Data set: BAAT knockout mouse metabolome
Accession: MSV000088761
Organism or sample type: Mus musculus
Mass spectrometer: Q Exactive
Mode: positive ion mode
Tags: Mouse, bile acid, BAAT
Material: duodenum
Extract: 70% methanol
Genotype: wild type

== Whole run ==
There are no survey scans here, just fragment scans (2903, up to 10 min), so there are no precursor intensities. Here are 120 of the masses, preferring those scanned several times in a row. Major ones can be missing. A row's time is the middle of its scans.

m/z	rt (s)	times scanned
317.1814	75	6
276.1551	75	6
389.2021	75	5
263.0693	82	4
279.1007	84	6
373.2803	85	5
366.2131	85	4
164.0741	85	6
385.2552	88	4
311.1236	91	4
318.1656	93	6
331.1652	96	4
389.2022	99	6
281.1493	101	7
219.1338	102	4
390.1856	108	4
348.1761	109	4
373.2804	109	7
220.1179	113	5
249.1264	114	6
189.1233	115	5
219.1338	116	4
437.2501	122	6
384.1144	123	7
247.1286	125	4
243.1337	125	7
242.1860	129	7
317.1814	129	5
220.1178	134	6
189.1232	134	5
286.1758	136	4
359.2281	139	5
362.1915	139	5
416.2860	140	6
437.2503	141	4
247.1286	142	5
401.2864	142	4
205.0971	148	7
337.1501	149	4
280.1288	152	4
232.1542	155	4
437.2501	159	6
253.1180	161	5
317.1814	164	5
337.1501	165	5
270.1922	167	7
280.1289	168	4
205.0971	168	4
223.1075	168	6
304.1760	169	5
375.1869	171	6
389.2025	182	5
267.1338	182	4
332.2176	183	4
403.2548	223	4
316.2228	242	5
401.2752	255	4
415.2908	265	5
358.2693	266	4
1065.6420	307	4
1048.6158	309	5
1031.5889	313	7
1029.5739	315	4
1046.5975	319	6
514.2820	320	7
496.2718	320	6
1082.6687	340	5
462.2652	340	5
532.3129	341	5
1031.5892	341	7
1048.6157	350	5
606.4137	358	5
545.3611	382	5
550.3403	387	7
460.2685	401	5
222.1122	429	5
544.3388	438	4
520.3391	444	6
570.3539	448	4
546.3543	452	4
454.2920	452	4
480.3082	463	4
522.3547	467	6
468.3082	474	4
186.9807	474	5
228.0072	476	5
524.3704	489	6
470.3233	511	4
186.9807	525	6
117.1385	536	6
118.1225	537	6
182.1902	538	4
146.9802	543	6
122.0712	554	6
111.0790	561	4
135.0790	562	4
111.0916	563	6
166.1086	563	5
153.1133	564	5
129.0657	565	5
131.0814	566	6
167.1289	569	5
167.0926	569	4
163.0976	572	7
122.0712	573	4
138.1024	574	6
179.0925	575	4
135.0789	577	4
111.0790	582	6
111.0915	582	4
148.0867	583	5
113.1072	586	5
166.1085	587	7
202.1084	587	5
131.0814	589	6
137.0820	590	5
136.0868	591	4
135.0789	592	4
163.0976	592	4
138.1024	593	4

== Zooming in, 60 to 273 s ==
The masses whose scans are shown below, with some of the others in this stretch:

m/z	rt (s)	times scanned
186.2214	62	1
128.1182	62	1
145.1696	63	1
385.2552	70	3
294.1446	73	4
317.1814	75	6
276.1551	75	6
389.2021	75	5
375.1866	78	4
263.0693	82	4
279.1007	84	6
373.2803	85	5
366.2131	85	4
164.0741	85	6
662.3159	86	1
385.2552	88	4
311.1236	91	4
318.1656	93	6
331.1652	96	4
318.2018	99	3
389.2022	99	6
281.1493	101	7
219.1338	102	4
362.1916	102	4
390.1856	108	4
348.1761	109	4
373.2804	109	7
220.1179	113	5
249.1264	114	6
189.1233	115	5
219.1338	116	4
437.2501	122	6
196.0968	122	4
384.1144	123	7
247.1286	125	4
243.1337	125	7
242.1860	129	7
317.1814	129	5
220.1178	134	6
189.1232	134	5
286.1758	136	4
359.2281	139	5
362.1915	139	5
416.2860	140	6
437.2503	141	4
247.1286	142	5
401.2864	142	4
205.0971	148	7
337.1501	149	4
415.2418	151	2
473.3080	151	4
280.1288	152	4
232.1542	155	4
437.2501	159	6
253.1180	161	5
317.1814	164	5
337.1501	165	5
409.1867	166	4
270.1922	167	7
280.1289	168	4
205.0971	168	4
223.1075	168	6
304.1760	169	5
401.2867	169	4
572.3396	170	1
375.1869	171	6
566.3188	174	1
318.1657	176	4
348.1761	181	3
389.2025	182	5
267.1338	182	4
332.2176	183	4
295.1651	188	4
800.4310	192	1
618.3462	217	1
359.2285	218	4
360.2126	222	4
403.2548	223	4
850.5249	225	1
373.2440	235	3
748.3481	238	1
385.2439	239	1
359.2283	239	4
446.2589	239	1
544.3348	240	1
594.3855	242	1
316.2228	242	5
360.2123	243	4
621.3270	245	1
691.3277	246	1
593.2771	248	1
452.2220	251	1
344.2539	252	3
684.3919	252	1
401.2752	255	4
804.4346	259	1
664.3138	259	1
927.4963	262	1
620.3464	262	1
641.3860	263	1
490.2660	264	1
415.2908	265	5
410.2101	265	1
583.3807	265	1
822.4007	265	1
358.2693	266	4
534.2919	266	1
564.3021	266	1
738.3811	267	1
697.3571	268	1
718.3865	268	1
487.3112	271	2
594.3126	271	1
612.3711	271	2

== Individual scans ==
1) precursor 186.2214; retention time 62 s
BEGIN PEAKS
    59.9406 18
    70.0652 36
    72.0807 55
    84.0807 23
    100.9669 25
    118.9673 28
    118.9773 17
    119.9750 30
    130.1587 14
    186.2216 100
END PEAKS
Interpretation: Ion formula C12H28N+; adduct and structure open. This scan alone may not settle the call.

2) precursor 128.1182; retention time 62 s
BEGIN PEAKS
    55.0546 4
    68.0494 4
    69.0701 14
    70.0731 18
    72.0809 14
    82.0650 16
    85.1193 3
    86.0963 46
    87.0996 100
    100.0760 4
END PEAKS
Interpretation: Best ion formula, uncertain: C6H14N3+. Some main peaks are unassigned, so the spectrum may be mixed.

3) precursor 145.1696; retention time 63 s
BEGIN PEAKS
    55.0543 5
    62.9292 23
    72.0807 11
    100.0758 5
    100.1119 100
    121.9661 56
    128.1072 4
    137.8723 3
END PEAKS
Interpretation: Best ion formula, uncertain: C8H21N2+. Estimated probability 0.71.
Ranked candidates for C8H20N2 [M+H]+: 1-N,1-N,3-N,3-N-tetramethylbutane-1,3-diamine, CC(CCN(C)C)N(C)C 10% | N',N'-dimethylhexane-1,6-diamine, CN(C)CCCCCCN 7% | N,N'-diethylbutane-1,4-diamine, CCNCCCCNCC 4% | other 79%
Peak assignments: 100.1119 C6H14N+ (C2H7N lost) | 72.0807 C4H10N+ (C4H11N lost) | 55.0543 C4H7+

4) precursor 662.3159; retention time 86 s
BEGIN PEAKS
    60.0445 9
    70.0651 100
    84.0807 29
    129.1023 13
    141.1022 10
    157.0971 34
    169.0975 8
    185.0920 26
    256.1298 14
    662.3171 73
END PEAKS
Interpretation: By mass alone: 169.0975 C8H13N2O2+, 157.0971 C7H13N2O2+, 141.1022 C7H13N2O+, 129.1023 C6H13N2O+, 84.0807 C5H10N+, 70.0651 C4H8N+, 60.0445 C2H6NO+.

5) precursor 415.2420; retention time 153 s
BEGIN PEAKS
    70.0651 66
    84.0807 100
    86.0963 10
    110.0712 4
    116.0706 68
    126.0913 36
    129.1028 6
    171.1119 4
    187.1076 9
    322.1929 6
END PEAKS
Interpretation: By mass alone: 126.0913 C7H12NO+, 116.0706 C5H10NO2+, 86.0963 C5H12N+, 84.0807 C5H10N+, 70.0651 C4H8N+.

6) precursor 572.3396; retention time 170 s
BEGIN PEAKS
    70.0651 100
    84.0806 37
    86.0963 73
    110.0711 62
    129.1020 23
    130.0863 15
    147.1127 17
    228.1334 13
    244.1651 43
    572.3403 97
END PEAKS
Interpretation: Best ion formula, uncertain: C25H46N7O8+. Estimated probability 0.65.
Peak assignments: 572.3403 C25H46N7O8+ precursor | 244.1651 C11H22N3O3+ | 228.1334 C10H18N3O3+ | 147.1127 C6H15N2O2+ | 130.0863 C6H12NO2+ | 129.1020 C6H13N2O+ | 110.0711 C5H8N3+ | 86.0963 C5H12N+ | 84.0806 C5H10N+ | 70.0651 C4H8N+

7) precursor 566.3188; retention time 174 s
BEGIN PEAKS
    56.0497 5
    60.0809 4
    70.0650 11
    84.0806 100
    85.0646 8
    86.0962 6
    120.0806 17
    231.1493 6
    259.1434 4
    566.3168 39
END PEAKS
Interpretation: By mass alone: 120.0806 C8H10N+, 86.0962 C5H12N+, 85.0646 C5H9O+, 84.0806 C5H10N+, 70.0650 C4H8N+. Formula candidates: C25H49N3O9P+, score 0.14.

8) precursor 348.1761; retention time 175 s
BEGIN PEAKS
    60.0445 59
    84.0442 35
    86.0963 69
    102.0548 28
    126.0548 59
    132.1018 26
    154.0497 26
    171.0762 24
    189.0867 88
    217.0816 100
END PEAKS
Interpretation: C14H26N3O7+; most likely C14H25N3O7 as [M+H]+. No structure assigned. Estimated probability 0.97. Likely class: Carboxylic acids and derivatives.
Ranked candidates for C14H25N3O7 [M+H]+: Ser-Glu-Leu, CC(C)CC(NC(=O)C(CCC(=O)O)NC(=O)C(N)CO)C(=O)O 24% | Ser-Glu-Ile, CCC(C)C(NC(=O)C(CCC(=O)O)NC(=O)C(N)CO)C(=O)O 7% | other 69%
Peak assignments: 217.0816 C8H13N2O5+ (C6H13NO2 lost) | 189.0867 C7H13N2O4+ (C7H13NO3 lost) | 171.0762 C7H11N2O3+ (C7H15NO4 lost) | 154.0497 C7H8NO3+ (C7H18N2O4 lost) | 132.1018 C6H14NO2+ | 126.0548 C6H8NO2+ | 102.0548 C4H8NO2+ | 86.0963 C5H12N+ | 84.0442 C4H6NO+ | 60.0445 C2H6NO+

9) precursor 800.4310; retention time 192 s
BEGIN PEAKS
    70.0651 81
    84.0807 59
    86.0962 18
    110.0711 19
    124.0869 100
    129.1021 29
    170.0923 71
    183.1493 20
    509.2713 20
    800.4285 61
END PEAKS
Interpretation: By mass alone: 170.0923 C7H12N3O2+, 129.1021 C6H13N2O+, 124.0869 C6H10N3+, 110.0711 C5H8N3+, 86.0962 C5H12N+, 84.0807 C5H10N+, 70.0651 C4H8N+.

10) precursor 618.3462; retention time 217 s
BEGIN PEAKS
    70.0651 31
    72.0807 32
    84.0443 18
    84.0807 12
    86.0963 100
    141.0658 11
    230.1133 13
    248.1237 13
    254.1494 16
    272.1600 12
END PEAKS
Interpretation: Best ion formula, uncertain: C26H48N7O10+. Estimated probability 0.75.
Ranked candidates for C26H47N7O10 [M+H]+: CC(C)CC(NC(=O)C(NC(=O)CN)C(C)O)C(=O)NC(C(=O)NC(CCC(N)=O)C(=O)NC(C(=O)O)C(C)O)C(C)C (in silico) 12% | other 88%
Peak assignments: 272.1600 C12H22N3O4+ | 254.1494 C12H20N3O3+ | 248.1237 C9H18N3O5+ | 230.1133 C9H16N3O4+ | 141.0658 C6H9N2O2+ | 86.0963 C5H12N+ | 84.0807 C5H10N+ | 84.0443 C4H6NO+ | 72.0807 C4H10N+ | 70.0651 C4H8N+

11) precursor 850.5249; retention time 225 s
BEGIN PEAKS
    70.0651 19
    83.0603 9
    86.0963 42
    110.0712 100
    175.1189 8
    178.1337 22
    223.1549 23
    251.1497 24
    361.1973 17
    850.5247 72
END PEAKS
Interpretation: By mass alone: 110.0712 C5H8N3+, 86.0963 C5H12N+, 83.0603 C4H7N2+, 70.0651 C4H8N+.

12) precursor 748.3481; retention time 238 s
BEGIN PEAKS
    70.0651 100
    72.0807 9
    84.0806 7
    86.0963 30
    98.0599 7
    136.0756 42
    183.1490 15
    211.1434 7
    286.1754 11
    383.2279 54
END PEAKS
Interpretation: Best ion formula, uncertain: C34H50N7O12+. Estimated probability 0.66.
Ranked candidates for C34H49N7O12 [M+H]+: CC(C)CC(NC(=O)C1CCCN1C(=O)C1CCCN1C(=O)C(CC(=O)O)NC(=O)C(CO)NC(=O)C(N)Cc1ccc(O)cc1)C(=O)NCC(=O)O (in silico) 12% | other 88%
Peak assignments: 286.1754 C13H24N3O4+ | 211.1434 C11H19N2O2+ | 183.1490 C10H19N2O+ | 136.0756 C8H10NO+ | 98.0599 C5H8NO+ | 86.0963 C5H12N+ | 84.0806 C5H10N+ | 72.0807 C4H10N+ | 70.0651 C4H8N+

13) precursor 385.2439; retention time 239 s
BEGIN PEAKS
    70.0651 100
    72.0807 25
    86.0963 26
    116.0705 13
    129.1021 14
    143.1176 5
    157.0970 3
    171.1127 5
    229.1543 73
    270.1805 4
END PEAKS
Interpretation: C18H33N4O5+; most likely C18H32N4O5 as [M+H]+. No structure assigned. Estimated probability 0.99.
Ranked candidates for C18H32N4O5 [M+H]+: CC(C)CC(NC(=O)C1CCCN1C(=O)CNC(=O)C(N)C(C)C)C(=O)O (in silico) 4% | CCC(C)C(NC(=O)C1CCCN1C(=O)CNC(=O)C(N)C(C)C)C(=O)O (in silico) 4% | CCC(C)C(NC(=O)C1CCCN1C(=O)C(NC(=O)CN)C(C)C)C(=O)O (in silico) 3% | other 89%
Peak assignments: 270.1805 C13H24N3O3+ (C5H9NO2 lost) | 229.1543 C11H21N2O3+ (C7H12N2O2 lost) | 171.1127 C8H15N2O2+ | 143.1176 C7H15N2O+ | 129.1021 C6H13N2O+ | 116.0705 C5H10NO2+ | 86.0963 C5H12N+ | 72.0807 C4H10N+ | 70.0651 C4H8N+

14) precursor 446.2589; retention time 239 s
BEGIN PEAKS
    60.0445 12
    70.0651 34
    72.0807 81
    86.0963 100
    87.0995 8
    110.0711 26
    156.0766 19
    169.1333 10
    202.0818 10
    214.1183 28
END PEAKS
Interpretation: C19H36N5O7+; most likely C19H35N5O7 as [M+H]+. No structure assigned. Estimated probability 0.85. Likely class: Polypeptides.
Peak assignments: 214.1183 C9H16N3O3+ | 202.0818 C7H12N3O4+ | 169.1333 C9H17N2O+ | 156.0766 C6H10N3O2+ | 110.0711 C5H8N3+ | 86.0963 C5H12N+ | 72.0807 C4H10N+ | 70.0651 C4H8N+ | 60.0445 C2H6NO+

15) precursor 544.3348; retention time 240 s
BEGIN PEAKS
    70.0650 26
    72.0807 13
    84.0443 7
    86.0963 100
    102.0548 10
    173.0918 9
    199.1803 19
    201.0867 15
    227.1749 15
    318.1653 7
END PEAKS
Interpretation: C25H46N5O8+; most likely C25H45N5O8 as [M+H]+. No structure assigned. Estimated probability 0.90.
Peak assignments: 318.1653 C13H24N3O6+ | 227.1749 C12H23N2O2+ | 201.0867 C8H13N2O4+ | 199.1803 C11H23N2O+ | 173.0918 C7H13N2O3+ | 102.0548 C4H8NO2+ | 86.0963 C5H12N+ | 84.0443 C4H6NO+ | 72.0807 C4H10N+ | 70.0650 C4H8N+

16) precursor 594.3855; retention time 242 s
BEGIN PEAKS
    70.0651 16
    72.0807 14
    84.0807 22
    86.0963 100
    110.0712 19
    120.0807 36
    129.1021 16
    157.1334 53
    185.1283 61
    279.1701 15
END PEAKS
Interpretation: C30H52N5O7+ fits the precursor's mass; [M+H]+ of C30H51N5O7. Structure not assigned.
Peak assignments: 279.1701 C15H23N2O3+ | 185.1283 C9H17N2O2+ | 157.1334 C8H17N2O+ | 129.1021 C6H13N2O+ | 120.0807 C8H10N+ | 110.0712 C5H8N3+ | 86.0963 C5H12N+ | 84.0807 C5H10N+ | 72.0807 C4H10N+ | 70.0651 C4H8N+

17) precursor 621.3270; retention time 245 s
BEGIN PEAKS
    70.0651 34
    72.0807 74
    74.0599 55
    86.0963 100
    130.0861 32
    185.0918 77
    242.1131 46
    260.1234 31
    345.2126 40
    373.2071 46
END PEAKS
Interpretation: C26H49N6O9S+; most likely C26H48N6O9S as [M+H]+. No structure assigned. Estimated probability 0.95. Likely class: Carboxylic acids and derivatives.
Peak assignments: 373.2071 C16H29N4O6+ | 345.2126 C15H29N4O5+ | 260.1234 C10H18N3O5+ | 242.1131 C10H16N3O4+ | 185.0918 C8H13N2O3+ | 130.0861 C6H12NO2+ | 86.0963 C5H12N+ | 74.0599 C3H8NO+ | 72.0807 C4H10N+ | 70.0651 C4H8N+

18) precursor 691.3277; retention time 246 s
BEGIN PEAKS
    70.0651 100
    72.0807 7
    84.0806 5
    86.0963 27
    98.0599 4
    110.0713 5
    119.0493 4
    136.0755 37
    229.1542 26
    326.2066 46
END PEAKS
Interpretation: C32H47N6O11+; most likely C32H46N6O11 as [M+H]+. No structure assigned. Estimated probability 0.91.
Peak assignments: 326.2066 C16H28N3O4+ | 229.1542 C11H21N2O3+ | 136.0755 C8H10NO+ | 119.0493 C8H7O+ | 110.0713 C5H8N3+ | 98.0599 C5H8NO+ | 86.0963 C5H12N+ | 84.0806 C5H10N+ | 72.0807 C4H10N+ | 70.0651 C4H8N+

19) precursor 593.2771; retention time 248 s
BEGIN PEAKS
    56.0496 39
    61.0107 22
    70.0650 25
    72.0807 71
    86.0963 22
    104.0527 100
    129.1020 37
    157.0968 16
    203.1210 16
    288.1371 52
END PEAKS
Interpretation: C24H45N6O7S2+; most likely C24H44N6O7S2 as [M+H]+. No structure assigned. Estimated probability 0.97.
Peak assignments: 203.1210 C9H19N2OS+ | 157.0968 C7H13N2O2+ | 129.1020 C6H13N2O+ | 104.0527 C4H10NS+ | 86.0963 C5H12N+ | 72.0807 C4H10N+ | 70.0650 C4H8N+ | 61.0107 C2H5S+ | 56.0496 C3H6N+

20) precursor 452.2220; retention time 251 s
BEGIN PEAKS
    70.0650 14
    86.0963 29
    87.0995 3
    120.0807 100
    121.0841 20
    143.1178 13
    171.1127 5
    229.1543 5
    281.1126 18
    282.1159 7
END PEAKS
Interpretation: Best ion formula, uncertain: C21H31N4O7+. The selected precursor is its M+1 isotope peak. Estimated probability 0.51.

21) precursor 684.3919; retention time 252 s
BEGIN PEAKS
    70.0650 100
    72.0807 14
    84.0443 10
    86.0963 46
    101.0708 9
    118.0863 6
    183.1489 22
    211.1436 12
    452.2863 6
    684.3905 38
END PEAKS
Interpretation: C31H54N7O10+; most likely C31H53N7O10 as [M+H]+. No structure assigned. Estimated probability 0.99.
Peak assignments: 684.3905 C31H54N7O10+ precursor | 211.1436 C11H19N2O2+ | 183.1489 C10H19N2O+ | 118.0863 C5H12NO2+ | 101.0708 C4H9N2O+ | 86.0963 C5H12N+ | 84.0443 C4H6NO+ | 72.0807 C4H10N+ | 70.0650 C4H8N+

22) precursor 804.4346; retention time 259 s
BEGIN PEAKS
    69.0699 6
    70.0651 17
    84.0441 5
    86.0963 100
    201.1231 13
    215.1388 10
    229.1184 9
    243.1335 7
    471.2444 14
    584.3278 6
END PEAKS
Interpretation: By mass alone: 86.0963 C5H12N+, 84.0441 C4H6NO+, 70.0651 C4H8N+, 69.0699 C5H9+.

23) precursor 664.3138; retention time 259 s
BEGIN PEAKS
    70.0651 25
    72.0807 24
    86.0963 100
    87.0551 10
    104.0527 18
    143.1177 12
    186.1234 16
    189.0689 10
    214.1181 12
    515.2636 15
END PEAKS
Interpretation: C27H50N7O8S2+; most likely C27H49N7O8S2 as [M+H]+. No structure assigned. Estimated probability 0.90. Likely class: Carboxylic acids and derivatives.
Ranked candidates for C27H49N7O8S2 [M+H]+: CCC(C)C(NC(=O)CNC(=O)C(N)CCSC)C(=O)NC(CC(N)=O)C(=O)NC(C(=O)NC(CCSC)C(=O)O)C(C)C (in silico) 12% | other 88%
Peak assignments: 515.2636 C22H39N6O6S+ (C5H11NO2S lost) | 214.1181 C9H16N3O3+ | 186.1234 C8H16N3O2+ | 143.1177 C7H15N2O+ | 104.0527 C4H10NS+ | 87.0551 C3H7N2O+ | 86.0963 C5H12N+ | 72.0807 C4H10N+ | 70.0651 C4H8N+

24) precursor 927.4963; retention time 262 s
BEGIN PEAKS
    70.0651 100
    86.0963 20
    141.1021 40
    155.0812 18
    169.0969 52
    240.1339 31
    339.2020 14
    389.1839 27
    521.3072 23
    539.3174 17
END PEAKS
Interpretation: By mass alone: 169.0969 C8H13N2O2+, 155.0812 C7H11N2O2+, 141.1021 C7H13N2O+, 86.0963 C5H12N+, 70.0651 C4H8N+.

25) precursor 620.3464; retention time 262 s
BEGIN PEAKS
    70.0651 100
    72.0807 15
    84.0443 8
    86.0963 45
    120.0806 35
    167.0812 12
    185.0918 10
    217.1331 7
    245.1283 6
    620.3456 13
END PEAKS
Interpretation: By mass alone: 167.0812 C8H11N2O2+, 120.0806 C8H10N+, 86.0963 C5H12N+, 84.0443 C4H6NO+, 72.0807 C4H10N+, 70.0651 C4H8N+.

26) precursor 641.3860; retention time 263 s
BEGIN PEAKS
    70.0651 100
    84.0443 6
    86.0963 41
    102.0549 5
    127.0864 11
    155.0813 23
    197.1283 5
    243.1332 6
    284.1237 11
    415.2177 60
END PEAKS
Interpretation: C30H53N6O9+; most likely C30H52N6O9 as [M+H]+. No structure assigned. Estimated probability 0.93.
Peak assignments: 415.2177 C18H31N4O7+ | 284.1237 C12H18N3O5+ | 243.1332 C11H19N2O4+ | 197.1283 C10H17N2O2+ | 155.0813 C7H11N2O2+ | 127.0864 C6H11N2O+ | 102.0549 C4H8NO2+ | 86.0963 C5H12N+ | 84.0443 C4H6NO+ | 70.0651 C4H8N+

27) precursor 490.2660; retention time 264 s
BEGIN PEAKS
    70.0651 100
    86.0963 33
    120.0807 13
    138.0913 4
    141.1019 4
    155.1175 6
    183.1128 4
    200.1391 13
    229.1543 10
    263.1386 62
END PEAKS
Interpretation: Ion formula C24H36N5O6+; adduct and structure open. Estimated probability 0.96.
Peak assignments: 263.1386 C14H19N2O3+ | 229.1543 C11H21N2O3+ | 200.1391 C9H18N3O2+ | 155.1175 C8H15N2O+ | 120.0807 C8H10N+ | 86.0963 C5H12N+ | 70.0651 C4H8N+

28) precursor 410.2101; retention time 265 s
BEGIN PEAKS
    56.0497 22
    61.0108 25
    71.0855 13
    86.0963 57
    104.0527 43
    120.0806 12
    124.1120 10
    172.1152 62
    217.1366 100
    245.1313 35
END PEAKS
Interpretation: C20H32N3O4S+; most likely C20H31N3O4S as [M+H]+. No structure assigned. Estimated probability 0.99. Likely class: Polypeptides.
Ranked candidates for C20H31N3O4S [M+H]+: Met-Ile-Phe, CCC(C)C(NC(=O)C(N)CCSC)C(=O)NC(Cc1ccccc1)C(=O)O 45% | Met-Leu-Phe acetate salt, CSCCC(N)C(=O)NC(CC(C)C)C(=O)NC(Cc1ccccc1)C(=O)O 20% | other 35%
Peak assignments: 217.1366 C10H21N2OS+ (C10H11NO3 lost) | 172.1152 C9H18NS+ | 124.1120 C8H14N+ | 120.0806 C8H10N+ | 104.0527 C4H10NS+ | 86.0963 C5H12N+ | 71.0855 C5H11+ | 61.0108 C2H5S+ | 56.0497 C3H6N+

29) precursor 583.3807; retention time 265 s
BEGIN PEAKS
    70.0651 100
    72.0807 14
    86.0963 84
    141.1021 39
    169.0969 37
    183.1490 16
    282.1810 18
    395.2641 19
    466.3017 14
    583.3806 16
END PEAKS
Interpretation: C28H51N6O7+; most likely C28H50N6O7 as [M+H]+. No structure assigned. Estimated probability 0.99. Likely class: Polypeptides.
Peak assignments: 583.3806 C28H51N6O7+ precursor | 466.3017 C23H40N5O5+ (C5H11NO2 lost) | 395.2641 C20H35N4O4+ (C8H16N2O3 lost) | 282.1810 C14H24N3O3+ | 183.1490 C10H19N2O+ | 169.0969 C8H13N2O2+ | 141.1021 C7H13N2O+ | 86.0963 C5H12N+ | 72.0807 C4H10N+ | 70.0651 C4H8N+

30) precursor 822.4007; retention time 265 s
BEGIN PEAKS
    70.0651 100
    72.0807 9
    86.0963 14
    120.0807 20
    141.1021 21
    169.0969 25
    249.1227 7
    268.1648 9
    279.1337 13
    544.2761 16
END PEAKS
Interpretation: C41H56N7O11+; most likely C41H55N7O11 as [M+H]+. No structure assigned. Estimated probability 0.94. Likely class: Carboxylic acids and derivatives.
Peak assignments: 279.1337 C14H19N2O4+ | 268.1648 C13H22N3O3+ | 249.1227 C13H17N2O3+ | 169.0969 C8H13N2O2+ | 141.1021 C7H13N2O+ | 120.0807 C8H10N+ | 86.0963 C5H12N+ | 72.0807 C4H10N+ | 70.0651 C4H8N+

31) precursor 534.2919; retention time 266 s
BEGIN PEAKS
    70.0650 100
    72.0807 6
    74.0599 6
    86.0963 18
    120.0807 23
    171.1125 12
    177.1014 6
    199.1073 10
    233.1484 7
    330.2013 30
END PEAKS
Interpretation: C26H40N5O7+; most likely C26H39N5O7 as [M+H]+. No structure assigned. Estimated probability 0.93.
Peak assignments: 330.2013 C15H28N3O5+ | 233.1484 C10H21N2O4+ | 199.1073 C9H15N2O3+ | 177.1014 C10H13N2O+ | 171.1125 C8H15N2O2+ | 120.0807 C8H10N+ | 86.0963 C5H12N+ | 74.0599 C3H8NO+ | 72.0807 C4H10N+ | 70.0650 C4H8N+

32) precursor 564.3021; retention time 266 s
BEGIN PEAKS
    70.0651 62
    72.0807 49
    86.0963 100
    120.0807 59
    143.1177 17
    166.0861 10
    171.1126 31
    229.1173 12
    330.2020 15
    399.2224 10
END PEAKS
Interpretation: C27H42N5O8+; most likely C27H41N5O8 as [M+H]+. No structure assigned. Estimated probability 0.94.
Peak assignments: 399.2224 C18H31N4O6+ (C9H11NO2 lost) | 330.2020 C15H28N3O5+ | 229.1173 C10H17N2O4+ | 171.1126 C8H15N2O2+ | 166.0861 C9H12NO2+ | 143.1177 C7H15N2O+ | 120.0807 C8H10N+ | 86.0963 C5H12N+ | 72.0807 C4H10N+ | 70.0651 C4H8N+

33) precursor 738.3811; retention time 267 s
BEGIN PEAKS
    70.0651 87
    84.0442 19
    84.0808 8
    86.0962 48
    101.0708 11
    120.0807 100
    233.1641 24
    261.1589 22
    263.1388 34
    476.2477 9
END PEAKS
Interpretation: C37H52N7O9+; most likely C37H51N7O9 as [M+H]+. No structure assigned. Estimated probability 0.98.
Ranked candidates for C37H51N7O9 [M+H]+: CC(C)CC(NC(=O)C(N)Cc1ccccc1)C(=O)NC(CO)C(=O)NC(CCC(N)=O)C(=O)N1CCCC1C(=O)NC(Cc1ccccc1)C(=O)O (in silico) 11% | other 89%
Peak assignments: 263.1388 C14H19N2O3+ | 261.1589 C15H21N2O2+ | 233.1641 C14H21N2O+ | 120.0807 C8H10N+ | 101.0708 C4H9N2O+ | 86.0962 C5H12N+ | 84.0808 C5H10N+ | 84.0442 C4H6NO+ | 70.0651 C4H8N+

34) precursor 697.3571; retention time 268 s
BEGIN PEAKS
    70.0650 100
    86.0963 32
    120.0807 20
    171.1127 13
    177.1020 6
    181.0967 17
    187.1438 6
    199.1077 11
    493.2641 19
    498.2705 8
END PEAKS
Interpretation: C35H49N6O9+; most likely C35H48N6O9 as [M+H]+. No structure assigned. Estimated probability 0.93. Likely class: Carboxylic acids and derivatives.
Ranked candidates for C35H48N6O9 [M+H]+: CCC(C)C(NC(=O)C(NC(=O)C1CCCN1C(=O)C(Cc1ccccc1)NC(=O)CN)C(C)O)C(=O)NC(Cc1ccc(O)cc1)C(=O)O (in silico) 19% | other 81%
Peak assignments: 493.2641 C24H37N4O7+ | 199.1077 C9H15N2O3+ | 187.1438 C9H19N2O2+ | 181.0967 C9H13N2O2+ | 177.1020 C10H13N2O+ | 171.1127 C8H15N2O2+ | 120.0807 C8H10N+ | 86.0963 C5H12N+ | 70.0650 C4H8N+

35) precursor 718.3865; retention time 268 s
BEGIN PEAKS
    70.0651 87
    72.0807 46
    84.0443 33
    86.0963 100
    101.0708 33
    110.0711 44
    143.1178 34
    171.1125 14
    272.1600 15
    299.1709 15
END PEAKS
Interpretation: By mass alone: 171.1125 C8H15N2O2+, 143.1178 C7H15N2O+, 110.0711 C5H8N3+, 101.0708 C4H9N2O+, 86.0963 C5H12N+, 84.0443 C4H6NO+, 72.0807 C4H10N+, 70.0651 C4H8N+. Formula candidates: C41H56N3O6S+, score 0.14.

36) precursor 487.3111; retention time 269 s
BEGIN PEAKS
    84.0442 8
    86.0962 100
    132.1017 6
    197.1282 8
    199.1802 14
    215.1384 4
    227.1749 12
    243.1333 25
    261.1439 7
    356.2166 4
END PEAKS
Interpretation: C23H43N4O7+; most likely C23H42N4O7 as [M+H]+. No structure assigned. Estimated probability 0.94.
Peak assignments: 356.2166 C17H30N3O5+ (C6H13NO2 lost) | 261.1439 C11H21N2O5+ | 243.1333 C11H19N2O4+ | 227.1749 C12H23N2O2+ | 215.1384 C10H19N2O3+ | 199.1802 C11H23N2O+ | 197.1282 C10H17N2O2+ | 132.1017 C6H14NO2+ | 86.0962 C5H12N+ | 84.0442 C4H6NO+

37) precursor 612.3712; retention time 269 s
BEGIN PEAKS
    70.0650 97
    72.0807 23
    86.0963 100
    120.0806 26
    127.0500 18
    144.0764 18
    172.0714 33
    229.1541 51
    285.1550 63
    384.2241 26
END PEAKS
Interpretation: C28H50N7O8+; most likely C28H49N7O8 as [M+H]+. No structure assigned. Estimated probability 0.99.
Peak assignments: 384.2241 C17H30N5O5+ | 229.1541 C11H21N2O3+ | 172.0714 C6H10N3O3+ | 144.0764 C5H10N3O2+ | 127.0500 C5H7N2O2+ | 120.0806 C8H10N+ | 86.0963 C5H12N+ | 72.0807 C4H10N+ | 70.0650 C4H8N+

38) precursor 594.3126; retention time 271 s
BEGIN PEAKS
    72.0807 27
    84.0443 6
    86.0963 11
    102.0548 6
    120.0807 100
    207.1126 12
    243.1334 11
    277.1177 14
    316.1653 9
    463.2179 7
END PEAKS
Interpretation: C28H44N5O9+; most likely C28H43N5O9 as [M+H]+. No structure assigned. Estimated probability 0.95.
Peak assignments: 463.2179 C22H31N4O7+ (C6H13NO2 lost) | 316.1653 C17H22N3O3+ | 277.1177 C14H17N2O4+ | 243.1334 C11H19N2O4+ | 207.1126 C11H15N2O2+ | 120.0807 C8H10N+ | 102.0548 C4H8NO2+ | 86.0963 C5H12N+ | 84.0443 C4H6NO+ | 72.0807 C4H10N+

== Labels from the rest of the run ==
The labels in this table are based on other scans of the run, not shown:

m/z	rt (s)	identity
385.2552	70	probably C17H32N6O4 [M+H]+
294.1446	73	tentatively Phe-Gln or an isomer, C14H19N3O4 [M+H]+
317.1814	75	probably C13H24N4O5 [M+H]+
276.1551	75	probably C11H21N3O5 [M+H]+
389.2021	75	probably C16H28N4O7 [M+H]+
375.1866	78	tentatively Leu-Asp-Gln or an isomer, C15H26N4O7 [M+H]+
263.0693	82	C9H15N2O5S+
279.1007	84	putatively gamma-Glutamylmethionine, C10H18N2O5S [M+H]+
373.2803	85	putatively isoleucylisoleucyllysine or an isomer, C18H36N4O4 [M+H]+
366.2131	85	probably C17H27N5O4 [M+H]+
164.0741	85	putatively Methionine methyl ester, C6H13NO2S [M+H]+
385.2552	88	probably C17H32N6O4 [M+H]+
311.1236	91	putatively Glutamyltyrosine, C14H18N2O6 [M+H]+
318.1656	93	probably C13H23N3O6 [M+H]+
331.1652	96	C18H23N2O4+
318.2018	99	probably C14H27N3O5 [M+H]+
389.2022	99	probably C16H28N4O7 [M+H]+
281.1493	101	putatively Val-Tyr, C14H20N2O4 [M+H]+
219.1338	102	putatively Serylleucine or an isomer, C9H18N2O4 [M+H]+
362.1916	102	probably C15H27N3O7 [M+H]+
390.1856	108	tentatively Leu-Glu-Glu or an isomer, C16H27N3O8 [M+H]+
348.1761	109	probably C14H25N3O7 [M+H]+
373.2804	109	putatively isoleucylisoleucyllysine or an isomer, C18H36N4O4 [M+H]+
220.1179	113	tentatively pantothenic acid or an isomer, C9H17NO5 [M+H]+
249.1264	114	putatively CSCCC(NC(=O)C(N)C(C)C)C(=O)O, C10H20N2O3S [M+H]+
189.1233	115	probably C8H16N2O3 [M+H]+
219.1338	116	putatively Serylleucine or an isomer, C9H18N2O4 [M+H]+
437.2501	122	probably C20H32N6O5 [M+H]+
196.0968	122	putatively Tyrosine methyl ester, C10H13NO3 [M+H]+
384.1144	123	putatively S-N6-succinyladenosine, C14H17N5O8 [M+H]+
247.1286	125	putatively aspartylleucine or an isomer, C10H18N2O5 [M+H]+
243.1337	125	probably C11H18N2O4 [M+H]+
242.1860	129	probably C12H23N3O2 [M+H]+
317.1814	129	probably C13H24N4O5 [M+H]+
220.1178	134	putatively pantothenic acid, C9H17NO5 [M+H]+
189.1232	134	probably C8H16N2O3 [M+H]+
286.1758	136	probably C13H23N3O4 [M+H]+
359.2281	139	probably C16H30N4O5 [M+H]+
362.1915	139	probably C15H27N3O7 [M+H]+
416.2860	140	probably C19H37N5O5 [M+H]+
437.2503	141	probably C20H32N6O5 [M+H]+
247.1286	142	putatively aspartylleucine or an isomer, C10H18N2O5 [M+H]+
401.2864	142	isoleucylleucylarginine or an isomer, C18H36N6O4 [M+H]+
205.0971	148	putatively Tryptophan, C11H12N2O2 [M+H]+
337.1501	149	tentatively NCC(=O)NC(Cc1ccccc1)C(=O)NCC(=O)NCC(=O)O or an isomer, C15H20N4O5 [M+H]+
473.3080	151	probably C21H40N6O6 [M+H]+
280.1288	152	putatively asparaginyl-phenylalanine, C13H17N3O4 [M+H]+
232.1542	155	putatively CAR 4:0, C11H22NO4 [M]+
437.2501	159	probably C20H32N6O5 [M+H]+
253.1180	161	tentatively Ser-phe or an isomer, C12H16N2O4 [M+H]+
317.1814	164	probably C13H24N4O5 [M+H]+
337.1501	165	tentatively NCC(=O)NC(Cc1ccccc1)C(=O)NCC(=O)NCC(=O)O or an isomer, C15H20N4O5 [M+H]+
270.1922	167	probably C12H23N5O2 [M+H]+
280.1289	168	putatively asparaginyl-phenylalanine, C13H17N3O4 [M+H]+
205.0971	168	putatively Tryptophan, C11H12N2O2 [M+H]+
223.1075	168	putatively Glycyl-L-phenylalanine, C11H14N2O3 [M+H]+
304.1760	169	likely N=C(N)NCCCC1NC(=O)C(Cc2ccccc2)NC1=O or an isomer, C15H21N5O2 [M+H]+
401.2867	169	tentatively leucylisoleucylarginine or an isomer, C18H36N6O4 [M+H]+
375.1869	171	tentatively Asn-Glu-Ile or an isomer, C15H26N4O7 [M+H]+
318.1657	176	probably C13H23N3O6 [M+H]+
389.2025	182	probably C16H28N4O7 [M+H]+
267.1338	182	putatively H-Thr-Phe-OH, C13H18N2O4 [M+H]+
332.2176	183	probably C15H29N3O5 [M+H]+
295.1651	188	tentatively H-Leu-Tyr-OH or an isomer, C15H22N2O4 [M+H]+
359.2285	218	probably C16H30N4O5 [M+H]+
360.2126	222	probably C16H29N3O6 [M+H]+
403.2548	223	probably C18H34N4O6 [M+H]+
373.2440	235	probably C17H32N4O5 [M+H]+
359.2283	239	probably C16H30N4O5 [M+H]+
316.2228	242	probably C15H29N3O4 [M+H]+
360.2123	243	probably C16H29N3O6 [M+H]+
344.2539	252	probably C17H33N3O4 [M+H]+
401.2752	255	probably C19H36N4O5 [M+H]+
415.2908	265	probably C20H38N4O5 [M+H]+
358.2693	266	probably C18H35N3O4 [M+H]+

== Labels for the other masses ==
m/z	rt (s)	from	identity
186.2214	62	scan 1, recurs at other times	probably C12H28N+ (perhaps background, or a peak's tail)
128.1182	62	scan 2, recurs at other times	tentatively C6H14N3+ (the spectrum may be mixed) (perhaps background, or a peak's tail)
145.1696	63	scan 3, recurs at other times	tentatively C8H21N2+ (perhaps background, or a peak's tail)
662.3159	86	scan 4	unlabelled
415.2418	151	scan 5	unlabelled
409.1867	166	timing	probably [2M+H]+ of the molecule that gives 205.0971 (putatively Tryptophan)
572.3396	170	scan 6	tentatively C25H46N7O8+
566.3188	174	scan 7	unlabelled
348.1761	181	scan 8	probably C14H25N3O7 [M+H]+
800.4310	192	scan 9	unlabelled
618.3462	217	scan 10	tentatively C26H48N7O10+
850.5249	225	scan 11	unlabelled
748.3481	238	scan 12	tentatively C34H50N7O12+
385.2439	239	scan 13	probably C18H32N4O5 [M+H]+
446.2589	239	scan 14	probably C19H35N5O7 [M+H]+
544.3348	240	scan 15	probably C25H45N5O8 [M+H]+
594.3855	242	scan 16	probably C30H51N5O7 [M+H]+
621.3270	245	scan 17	probably C26H48N6O9S [M+H]+
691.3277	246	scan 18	probably C32H46N6O11 [M+H]+
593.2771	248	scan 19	probably C24H44N6O7S2 [M+H]+
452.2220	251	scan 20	perhaps an isotope peak of C21H31N4O7+
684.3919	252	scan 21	probably C31H53N7O10 [M+H]+
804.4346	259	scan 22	unlabelled
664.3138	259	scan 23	probably C27H49N7O8S2 [M+H]+
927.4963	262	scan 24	unlabelled
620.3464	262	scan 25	unlabelled
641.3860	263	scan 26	probably C30H52N6O9 [M+H]+
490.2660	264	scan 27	C24H36N5O6+
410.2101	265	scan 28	probably C20H31N3O4S [M+H]+
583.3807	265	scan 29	probably C28H50N6O7 [M+H]+
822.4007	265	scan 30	probably C41H55N7O11 [M+H]+
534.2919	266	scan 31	probably C26H39N5O7 [M+H]+
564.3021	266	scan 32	probably C27H41N5O8 [M+H]+
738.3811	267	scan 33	probably C37H51N7O9 [M+H]+
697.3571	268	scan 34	probably C35H48N6O9 [M+H]+
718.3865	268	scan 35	unlabelled
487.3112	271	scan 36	probably C23H42N4O7 [M+H]+
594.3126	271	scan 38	probably C28H43N5O9 [M+H]+
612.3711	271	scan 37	probably C28H49N7O8 [M+H]+

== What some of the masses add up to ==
- At 168 s, 2 masses probably come from one molecule, putatively Tryptophan (C11H12N2O2): 205.0971 [M+H]+ and 409.1867 [2M+H]+.